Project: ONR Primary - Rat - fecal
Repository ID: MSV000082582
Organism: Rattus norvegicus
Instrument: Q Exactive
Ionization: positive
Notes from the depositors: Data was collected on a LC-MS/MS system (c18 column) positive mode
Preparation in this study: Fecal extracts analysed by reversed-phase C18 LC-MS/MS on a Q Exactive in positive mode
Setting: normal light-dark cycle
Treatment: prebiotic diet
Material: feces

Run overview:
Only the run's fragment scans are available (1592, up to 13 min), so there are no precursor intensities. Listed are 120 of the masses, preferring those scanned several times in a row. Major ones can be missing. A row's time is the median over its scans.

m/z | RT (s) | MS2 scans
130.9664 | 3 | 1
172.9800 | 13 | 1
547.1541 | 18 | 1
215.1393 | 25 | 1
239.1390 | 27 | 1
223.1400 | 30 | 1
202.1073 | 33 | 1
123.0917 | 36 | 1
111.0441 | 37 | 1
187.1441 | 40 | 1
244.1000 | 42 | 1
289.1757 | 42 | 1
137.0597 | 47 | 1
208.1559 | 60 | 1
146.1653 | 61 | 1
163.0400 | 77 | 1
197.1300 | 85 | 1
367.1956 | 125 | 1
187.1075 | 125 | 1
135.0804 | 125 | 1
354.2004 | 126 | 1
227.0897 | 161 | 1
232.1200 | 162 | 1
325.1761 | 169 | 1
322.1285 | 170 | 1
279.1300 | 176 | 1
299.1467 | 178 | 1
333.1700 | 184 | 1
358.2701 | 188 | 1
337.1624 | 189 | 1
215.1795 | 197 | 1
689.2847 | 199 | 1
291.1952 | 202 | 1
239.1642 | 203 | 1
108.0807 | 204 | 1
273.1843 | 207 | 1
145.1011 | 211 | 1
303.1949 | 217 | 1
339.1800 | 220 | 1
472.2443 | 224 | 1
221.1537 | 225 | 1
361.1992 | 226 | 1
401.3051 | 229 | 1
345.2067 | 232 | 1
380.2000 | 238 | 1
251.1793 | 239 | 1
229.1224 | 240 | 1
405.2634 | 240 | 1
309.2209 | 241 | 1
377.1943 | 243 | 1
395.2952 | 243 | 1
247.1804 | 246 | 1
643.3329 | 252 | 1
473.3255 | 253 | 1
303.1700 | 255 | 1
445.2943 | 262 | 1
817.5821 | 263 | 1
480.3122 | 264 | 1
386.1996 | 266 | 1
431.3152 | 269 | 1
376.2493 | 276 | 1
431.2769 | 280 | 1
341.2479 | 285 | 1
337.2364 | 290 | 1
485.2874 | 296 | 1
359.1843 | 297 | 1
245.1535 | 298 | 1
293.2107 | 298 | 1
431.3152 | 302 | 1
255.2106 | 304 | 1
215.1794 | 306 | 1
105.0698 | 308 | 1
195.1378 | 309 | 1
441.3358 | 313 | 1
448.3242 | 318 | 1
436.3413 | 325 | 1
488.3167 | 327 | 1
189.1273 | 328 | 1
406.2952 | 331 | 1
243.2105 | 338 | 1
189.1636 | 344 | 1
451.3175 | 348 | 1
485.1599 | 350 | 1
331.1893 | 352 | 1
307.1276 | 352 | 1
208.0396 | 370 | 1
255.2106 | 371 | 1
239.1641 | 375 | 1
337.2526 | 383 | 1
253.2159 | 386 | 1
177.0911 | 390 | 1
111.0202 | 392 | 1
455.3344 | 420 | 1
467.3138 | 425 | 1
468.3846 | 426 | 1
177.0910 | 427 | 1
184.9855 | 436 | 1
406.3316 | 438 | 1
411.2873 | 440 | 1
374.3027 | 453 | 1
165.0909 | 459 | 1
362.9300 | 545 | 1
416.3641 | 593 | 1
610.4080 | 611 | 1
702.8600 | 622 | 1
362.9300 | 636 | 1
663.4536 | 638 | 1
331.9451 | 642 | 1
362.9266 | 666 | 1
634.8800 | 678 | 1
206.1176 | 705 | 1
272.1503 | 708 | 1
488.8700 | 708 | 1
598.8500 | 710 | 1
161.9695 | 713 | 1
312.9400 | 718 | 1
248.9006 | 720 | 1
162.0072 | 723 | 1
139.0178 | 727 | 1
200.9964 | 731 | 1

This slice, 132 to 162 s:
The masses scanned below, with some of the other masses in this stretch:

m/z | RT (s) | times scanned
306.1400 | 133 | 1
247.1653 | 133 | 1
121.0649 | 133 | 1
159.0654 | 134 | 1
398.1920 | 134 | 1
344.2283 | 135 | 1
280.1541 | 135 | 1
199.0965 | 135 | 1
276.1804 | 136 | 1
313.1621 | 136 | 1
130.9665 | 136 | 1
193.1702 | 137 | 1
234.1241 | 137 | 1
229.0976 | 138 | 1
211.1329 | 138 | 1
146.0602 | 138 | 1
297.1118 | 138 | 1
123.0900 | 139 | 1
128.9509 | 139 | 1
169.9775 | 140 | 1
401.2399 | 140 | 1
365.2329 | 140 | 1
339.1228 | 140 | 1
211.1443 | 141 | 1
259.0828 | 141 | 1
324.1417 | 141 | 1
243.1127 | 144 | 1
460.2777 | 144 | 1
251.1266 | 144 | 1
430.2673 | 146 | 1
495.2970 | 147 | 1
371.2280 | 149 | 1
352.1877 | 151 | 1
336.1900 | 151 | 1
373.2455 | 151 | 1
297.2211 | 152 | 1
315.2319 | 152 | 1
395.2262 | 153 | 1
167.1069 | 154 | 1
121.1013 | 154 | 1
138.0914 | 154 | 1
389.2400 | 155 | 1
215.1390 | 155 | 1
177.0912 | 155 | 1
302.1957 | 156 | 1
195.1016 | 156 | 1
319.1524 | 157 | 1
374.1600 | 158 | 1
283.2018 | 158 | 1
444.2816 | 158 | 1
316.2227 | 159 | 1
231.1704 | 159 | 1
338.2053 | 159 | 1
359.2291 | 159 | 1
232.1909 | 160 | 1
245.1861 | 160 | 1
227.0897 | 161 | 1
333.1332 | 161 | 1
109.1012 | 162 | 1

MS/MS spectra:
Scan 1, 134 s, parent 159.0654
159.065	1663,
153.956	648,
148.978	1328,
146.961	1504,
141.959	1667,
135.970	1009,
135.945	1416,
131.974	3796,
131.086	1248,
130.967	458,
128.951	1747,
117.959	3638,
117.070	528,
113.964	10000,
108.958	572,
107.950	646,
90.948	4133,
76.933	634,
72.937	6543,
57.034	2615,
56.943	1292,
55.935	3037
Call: Tentative composition C7H11O4+. The call may need more than this one scan. Some main peaks are unassigned, so the spectrum may be mixed.

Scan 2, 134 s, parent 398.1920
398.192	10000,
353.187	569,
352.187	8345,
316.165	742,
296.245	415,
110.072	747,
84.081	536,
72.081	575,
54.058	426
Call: Neutral losses: CH2O2 to 352.187. Ranked ion formulas (unconfirmed): C18H28N3O7+ 0.85. The first would be C18H27N3O7 as [M+H]+. If C18H28N3O7+: assigned product ions: 352.187 C17H26N3O5+, 110.072 C5H8N3+. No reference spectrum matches.

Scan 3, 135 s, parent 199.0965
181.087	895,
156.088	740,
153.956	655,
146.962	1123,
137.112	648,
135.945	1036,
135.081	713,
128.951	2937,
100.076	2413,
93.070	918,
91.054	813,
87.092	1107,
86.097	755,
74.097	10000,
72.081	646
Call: Tentative composition C10H15O4+. A better scan would help confirm this. Some main peaks are unassigned, so the spectrum may be mixed.

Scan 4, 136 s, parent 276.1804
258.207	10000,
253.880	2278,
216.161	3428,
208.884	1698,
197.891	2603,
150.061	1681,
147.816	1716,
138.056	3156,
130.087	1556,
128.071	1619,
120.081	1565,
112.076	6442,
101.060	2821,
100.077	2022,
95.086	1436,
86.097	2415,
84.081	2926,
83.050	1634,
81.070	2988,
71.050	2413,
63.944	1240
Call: Assigned product ions: 138.056 C7H8NO2+, 112.076 C6H10NO+. Tentative composition C13H26NO5+.

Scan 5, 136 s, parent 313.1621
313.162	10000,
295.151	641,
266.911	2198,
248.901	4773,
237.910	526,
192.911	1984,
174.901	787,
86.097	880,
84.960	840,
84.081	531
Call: Neutral losses: H2O to 295.151. By mass alone: 86.097 C5H12N+, 84.081 C5H10N+. Commonly read as 86.097 (leucine or isoleucine immonium), though other structures fit. Formula: undetermined. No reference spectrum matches.

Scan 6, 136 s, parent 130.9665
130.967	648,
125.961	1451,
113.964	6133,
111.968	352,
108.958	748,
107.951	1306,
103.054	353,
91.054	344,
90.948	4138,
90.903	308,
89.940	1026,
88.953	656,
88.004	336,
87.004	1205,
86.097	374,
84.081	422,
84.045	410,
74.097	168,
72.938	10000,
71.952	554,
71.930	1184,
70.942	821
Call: Likely inorganic or metal-containing ion.

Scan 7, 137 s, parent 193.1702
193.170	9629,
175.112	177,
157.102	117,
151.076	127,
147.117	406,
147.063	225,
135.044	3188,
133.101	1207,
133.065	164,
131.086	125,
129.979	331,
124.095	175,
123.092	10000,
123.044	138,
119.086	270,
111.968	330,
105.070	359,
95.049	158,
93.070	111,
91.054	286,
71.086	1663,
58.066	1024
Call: Assigned ions: 123.092 C7H11N2+, 71.086 C5H11+. Tentative composition C12H21N2+.

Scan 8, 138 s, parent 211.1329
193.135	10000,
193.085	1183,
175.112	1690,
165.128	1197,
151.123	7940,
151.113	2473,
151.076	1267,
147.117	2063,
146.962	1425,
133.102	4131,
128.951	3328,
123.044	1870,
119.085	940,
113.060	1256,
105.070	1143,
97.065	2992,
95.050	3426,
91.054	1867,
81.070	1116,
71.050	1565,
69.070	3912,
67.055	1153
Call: Neutral losses: 2 H2O to 175.112, CH2O2 to 165.128, C2H4O2 to 151.113, CH2O2 + H2O to 147.117. Ion formula C12H19O3+; adduct and structure open. A better scan would help confirm this.

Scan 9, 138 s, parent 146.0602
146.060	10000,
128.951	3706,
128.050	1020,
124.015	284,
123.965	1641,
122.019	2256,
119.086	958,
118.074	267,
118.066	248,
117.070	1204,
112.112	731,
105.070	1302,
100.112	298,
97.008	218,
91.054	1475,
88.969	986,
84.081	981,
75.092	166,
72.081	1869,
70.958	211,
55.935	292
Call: Neutral losses: H2O to 128.050. Fragment formulas: 128.050 C9H6N+, 118.066 C8H8N+, 91.054 C7H7+. Tentative composition C9H8NO+.

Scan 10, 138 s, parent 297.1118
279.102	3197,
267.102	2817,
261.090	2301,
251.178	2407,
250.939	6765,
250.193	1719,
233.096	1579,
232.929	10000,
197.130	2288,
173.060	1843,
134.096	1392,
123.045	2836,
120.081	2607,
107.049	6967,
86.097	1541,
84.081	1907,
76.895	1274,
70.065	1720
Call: Neutral losses: H2O to 279.102, CH2O to 267.102, CH2O2 + H2O to 233.096. By mass alone: 123.045 C7H7O2+, 120.081 C8H10N+, 107.049 C7H7O+, 84.081 C5H10N+, 70.065 C4H8N+. Commonly read as 120.081 (phenylalanine immonium), 84.081 (lysine or pipecolate immonium), 70.065 (proline immonium), though other structures fit. Formula: undetermined. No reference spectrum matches.

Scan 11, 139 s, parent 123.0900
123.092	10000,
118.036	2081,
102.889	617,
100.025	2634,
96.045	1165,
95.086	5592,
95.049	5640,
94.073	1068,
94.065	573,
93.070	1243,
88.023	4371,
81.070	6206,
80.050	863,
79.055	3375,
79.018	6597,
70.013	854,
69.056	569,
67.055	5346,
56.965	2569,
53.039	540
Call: By mass alone: 95.086 C7H11+, 94.065 C6H8N+, 80.050 C5H6N+, 79.055 C6H7+. Formula: undetermined. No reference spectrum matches.

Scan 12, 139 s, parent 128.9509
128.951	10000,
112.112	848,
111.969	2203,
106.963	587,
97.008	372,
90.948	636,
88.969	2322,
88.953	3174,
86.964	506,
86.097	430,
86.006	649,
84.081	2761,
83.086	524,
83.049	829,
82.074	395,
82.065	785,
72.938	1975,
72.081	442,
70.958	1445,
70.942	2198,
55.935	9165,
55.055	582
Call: Likely inorganic or metal-containing ion.

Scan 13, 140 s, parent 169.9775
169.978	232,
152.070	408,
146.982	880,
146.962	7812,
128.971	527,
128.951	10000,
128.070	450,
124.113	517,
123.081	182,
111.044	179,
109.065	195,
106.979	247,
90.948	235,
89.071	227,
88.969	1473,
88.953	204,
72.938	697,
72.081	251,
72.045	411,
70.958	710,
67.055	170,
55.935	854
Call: Likely inorganic or metal-containing ion.

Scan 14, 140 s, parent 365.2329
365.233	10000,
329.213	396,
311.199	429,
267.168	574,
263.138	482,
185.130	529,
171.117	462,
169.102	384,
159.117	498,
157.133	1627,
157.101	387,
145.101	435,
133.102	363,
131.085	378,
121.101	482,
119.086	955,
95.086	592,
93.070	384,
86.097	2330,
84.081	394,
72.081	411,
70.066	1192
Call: Neutral losses: 2 H2O to 329.213. By mass alone: 159.117 C12H15+, 119.086 C9H11+, 95.086 C7H11+, 86.097 C5H12N+, 70.066 C4H8N+. Commonly read as 86.097 (leucine or isoleucine immonium), 70.066 (proline immonium), though other structures fit. Formula: undetermined. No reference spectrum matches.

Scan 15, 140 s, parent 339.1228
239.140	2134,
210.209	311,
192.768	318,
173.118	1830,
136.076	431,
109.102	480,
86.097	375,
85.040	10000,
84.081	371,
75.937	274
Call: By mass alone: 173.118 C9H17O3+, 85.040 C3H5N2O+. Ranked ion formulas (unconfirmed): C12H23N2O7S+ 0.14. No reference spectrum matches.

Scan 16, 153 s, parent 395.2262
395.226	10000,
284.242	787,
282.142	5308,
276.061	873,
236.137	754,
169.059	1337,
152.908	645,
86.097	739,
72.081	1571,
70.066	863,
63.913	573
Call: Fragments: 282.142 C11H21N3NaO4+, 169.059 C5H10N2NaO3+, 72.081 C4H10N+. C17H32N4NaO5+; most likely C17H32N4O5 as [M+Na]+. No structure assigned.

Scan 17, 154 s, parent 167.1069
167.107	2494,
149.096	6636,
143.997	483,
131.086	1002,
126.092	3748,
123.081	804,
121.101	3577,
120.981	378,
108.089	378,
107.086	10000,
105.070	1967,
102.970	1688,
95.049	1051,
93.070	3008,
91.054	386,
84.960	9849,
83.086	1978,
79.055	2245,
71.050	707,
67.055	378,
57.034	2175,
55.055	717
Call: Peaks explained: 149.096 C10H13O+, 121.101 C9H13+, 107.086 C8H11+, 93.070 C7H9+, 79.055 C6H7+, 57.034 C3H5O+. Ion formula C10H15O2+; adduct and structure open.

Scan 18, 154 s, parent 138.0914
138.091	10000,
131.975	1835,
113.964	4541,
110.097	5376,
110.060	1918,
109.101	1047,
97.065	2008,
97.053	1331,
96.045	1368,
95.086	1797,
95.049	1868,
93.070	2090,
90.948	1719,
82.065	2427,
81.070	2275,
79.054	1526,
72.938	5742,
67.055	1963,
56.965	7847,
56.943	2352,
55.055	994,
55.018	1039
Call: Neutral losses: CO to 110.097, C2H4 to 110.060, HNCO to 95.086, CH3NO to 93.070. Fragments: 110.097 C7H12N+, 93.070 C7H9+, 82.065 C5H8N+, 81.070 C6H9+. Ion formula C8H12NO+; adduct and structure open.

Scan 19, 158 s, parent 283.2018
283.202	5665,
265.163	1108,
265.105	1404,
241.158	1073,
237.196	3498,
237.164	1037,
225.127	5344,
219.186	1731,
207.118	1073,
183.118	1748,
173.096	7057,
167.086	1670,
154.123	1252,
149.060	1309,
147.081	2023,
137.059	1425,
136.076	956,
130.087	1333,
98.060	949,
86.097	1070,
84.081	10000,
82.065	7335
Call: Assigned ions: 84.081 C5H10N+, 82.065 C5H8N+. C15H27N2O3+; most likely C15H26N2O3 as [M+H]+. No structure assigned.
Structure candidates for C15H26N2O3 [M+H]+, most likely first:
CC1CCCCCC1NC(=O)N1CCC(C)C1C(=O)O 0.04
CC1CCCC(NC(=O)N2CCC(C)C2C(=O)O)CC1 0.03
CC1CCC(NC(=O)N2CCC(C)C2C(=O)O)CC1C 0.03
other 0.90

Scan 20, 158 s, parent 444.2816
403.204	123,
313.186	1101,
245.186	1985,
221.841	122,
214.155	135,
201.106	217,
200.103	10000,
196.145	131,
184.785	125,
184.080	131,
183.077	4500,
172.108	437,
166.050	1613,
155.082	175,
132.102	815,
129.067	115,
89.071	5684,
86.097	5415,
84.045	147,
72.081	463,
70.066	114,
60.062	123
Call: Assigned ions: 200.103 C8H14N3O3+, 183.077 C8H11N2O3+, 89.071 C3H9N2O+, 86.097 C5H12N+. C20H38N5O6+; most likely C20H37N5O6 as [M+H]+. No structure assigned.
Structure candidates for C20H37N5O6 [M+H]+, most likely first:
CC(C)CC(NC(=O)C(CC(C)C)NC(=O)C(CCC(N)=O)NC(=O)C(C)N)C(=O)O (in silico) 0.07
CCC(C)C(NC(=O)C(CC(C)C)NC(=O)C(CCC(N)=O)NC(=O)C(C)N)C(=O)O (in silico) 0.03
other 0.90

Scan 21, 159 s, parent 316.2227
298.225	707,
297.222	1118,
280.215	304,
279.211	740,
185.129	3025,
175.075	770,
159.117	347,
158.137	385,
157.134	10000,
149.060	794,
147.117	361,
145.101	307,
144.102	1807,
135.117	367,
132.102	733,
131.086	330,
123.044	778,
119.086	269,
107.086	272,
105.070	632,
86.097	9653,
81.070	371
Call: Assigned product ions: 185.129 C9H17N2O2+, 157.134 C8H17N2O+, 149.060 C9H9O2+, 144.102 C7H14NO2+, 123.044 C7H7O2+, 86.097 C5H12N+. C15H30N3O4+; most likely C15H29N3O4 as [M+H]+. No structure assigned.
Structure candidates for C15H29N3O4 [M+H]+, most likely first:
Ala-Ile-Ile, CCC(C)C(NC(=O)C(NC(=O)C(C)N)C(C)CC)C(=O)O 0.08
Ala-Ile-Leu, CCC(C)C(NC(=O)C(C)N)C(=O)NC(CC(C)C)C(=O)O 0.06
Ala-Leu-Ile, CCC(C)C(NC(=O)C(CC(C)C)NC(=O)C(C)N)C(=O)O 0.05
Ala-Leu-Leu, CC(C)CC(NC(=O)C(CC(C)C)NC(=O)C(C)N)C(=O)O 0.03
other 0.78

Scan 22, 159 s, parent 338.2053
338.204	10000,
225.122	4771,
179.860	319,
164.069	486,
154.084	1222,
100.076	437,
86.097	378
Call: Elutes with scan 21, and together they fit one molecule, C15H29N3O4, as [M+H]+ there and [M+Na]+ here. So this ion is probably C15H29N3NaO4+.

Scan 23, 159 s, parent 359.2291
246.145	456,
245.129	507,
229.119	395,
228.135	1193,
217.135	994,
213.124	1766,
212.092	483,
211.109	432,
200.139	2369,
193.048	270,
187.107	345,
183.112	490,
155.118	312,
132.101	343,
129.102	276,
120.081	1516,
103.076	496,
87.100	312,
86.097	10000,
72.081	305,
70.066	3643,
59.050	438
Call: Assigned product ions: 86.097 C5H12N+, 70.066 C4H8N+. C16H31N4O5+; most likely C16H30N4O5 as [M+H]+. No structure assigned.

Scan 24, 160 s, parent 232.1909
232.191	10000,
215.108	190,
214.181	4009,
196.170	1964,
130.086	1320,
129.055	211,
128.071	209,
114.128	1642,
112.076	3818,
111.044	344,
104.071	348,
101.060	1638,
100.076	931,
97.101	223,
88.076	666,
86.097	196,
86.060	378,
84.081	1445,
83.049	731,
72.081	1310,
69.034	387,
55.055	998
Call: Fragments: 214.181 C12H24NO2+, 196.170 C12H22NO+, 114.128 C7H16N+, 112.076 C6H10NO+, 101.060 C5H9O2+, 84.081 C5H10N+. C12H26NO3+; most likely C12H25NO3 as [M+H]+. No structure assigned.

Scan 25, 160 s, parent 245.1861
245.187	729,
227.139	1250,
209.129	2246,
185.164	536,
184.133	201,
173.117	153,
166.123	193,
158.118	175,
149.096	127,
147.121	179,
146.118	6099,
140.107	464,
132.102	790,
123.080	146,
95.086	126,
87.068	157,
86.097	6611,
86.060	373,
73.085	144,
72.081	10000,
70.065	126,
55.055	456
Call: Assigned product ions: 185.164 C10H21N2O+, 146.118 C7H16NO2+, 140.107 C8H14NO+, 132.102 C6H14NO2+, 86.097 C5H12N+, 72.081 C4H10N+. Ion formula C12H25N2O3+; adduct and structure open.

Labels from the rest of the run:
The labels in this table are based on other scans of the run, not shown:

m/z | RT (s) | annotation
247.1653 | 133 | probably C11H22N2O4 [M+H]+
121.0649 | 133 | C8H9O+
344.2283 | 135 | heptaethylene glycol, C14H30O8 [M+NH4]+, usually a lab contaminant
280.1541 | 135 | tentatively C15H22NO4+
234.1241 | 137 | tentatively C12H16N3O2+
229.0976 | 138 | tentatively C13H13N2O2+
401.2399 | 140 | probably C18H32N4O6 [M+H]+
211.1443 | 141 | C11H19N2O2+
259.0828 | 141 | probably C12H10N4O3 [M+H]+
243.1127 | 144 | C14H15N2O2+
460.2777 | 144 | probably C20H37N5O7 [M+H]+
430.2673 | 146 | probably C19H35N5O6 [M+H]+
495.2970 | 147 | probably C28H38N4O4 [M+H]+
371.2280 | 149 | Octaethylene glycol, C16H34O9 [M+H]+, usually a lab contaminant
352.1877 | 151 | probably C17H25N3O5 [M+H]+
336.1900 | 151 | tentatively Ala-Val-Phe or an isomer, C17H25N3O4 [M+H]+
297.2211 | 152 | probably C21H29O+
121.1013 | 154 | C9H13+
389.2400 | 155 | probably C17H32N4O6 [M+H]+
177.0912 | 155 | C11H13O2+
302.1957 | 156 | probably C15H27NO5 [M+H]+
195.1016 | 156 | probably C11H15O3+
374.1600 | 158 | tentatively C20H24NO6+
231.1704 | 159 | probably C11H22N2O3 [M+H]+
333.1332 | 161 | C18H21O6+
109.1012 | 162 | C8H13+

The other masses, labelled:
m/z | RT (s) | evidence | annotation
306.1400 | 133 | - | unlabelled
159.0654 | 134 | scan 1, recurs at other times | tentatively C7H11O4+ (the spectrum may be mixed) (perhaps background, or a peak's tail)
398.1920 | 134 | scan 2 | unlabelled
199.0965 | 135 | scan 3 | tentatively C10H15O4+ (the spectrum may be mixed)
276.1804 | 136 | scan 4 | tentatively C13H26NO5+
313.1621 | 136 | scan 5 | unlabelled
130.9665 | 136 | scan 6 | probably an inorganic or metal-containing ion
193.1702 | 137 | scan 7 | tentatively C12H21N2+
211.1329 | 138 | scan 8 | probably C12H19O3+
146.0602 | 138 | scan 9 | tentatively C9H8NO+
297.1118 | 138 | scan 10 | unlabelled
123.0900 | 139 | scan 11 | unlabelled
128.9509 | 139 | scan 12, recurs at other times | probably an inorganic or metal-containing ion (perhaps background, or a peak's tail)
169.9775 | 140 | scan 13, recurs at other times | probably an inorganic or metal-containing ion (perhaps background, or a peak's tail)
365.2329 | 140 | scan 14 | unlabelled
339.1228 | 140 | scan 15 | unlabelled
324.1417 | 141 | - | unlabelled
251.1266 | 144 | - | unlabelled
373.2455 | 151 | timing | probably [M+H]+ of the molecule that gives 395.2262 (C17H32N4O5)
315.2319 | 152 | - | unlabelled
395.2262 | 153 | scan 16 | probably C17H32N4O5 [M+Na]+
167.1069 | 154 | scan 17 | C10H15O2+
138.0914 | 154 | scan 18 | C8H12NO+
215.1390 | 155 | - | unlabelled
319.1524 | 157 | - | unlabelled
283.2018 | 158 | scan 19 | probably C15H26N2O3 [M+H]+
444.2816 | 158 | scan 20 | probably C20H37N5O6 [M+H]+
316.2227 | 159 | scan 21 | probably C15H29N3O4 [M+H]+
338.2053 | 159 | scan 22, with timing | probably [M+Na]+ of the molecule that gives 316.2227 (C15H29N3O4)
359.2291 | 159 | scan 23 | probably C16H30N4O5 [M+H]+
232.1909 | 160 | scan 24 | probably C12H25NO3 [M+H]+
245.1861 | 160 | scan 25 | C12H25N2O3+
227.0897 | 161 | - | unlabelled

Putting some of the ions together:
- At 153 s, 2 masses probably come from one molecule, C17H32N4O5: 395.2262 [M+Na]+ and 373.2455 [M+H]+.
- At 159 s, 2 masses probably come from one molecule, C15H29N3O4: 316.2227 [M+H]+ and 338.2053 [M+Na]+.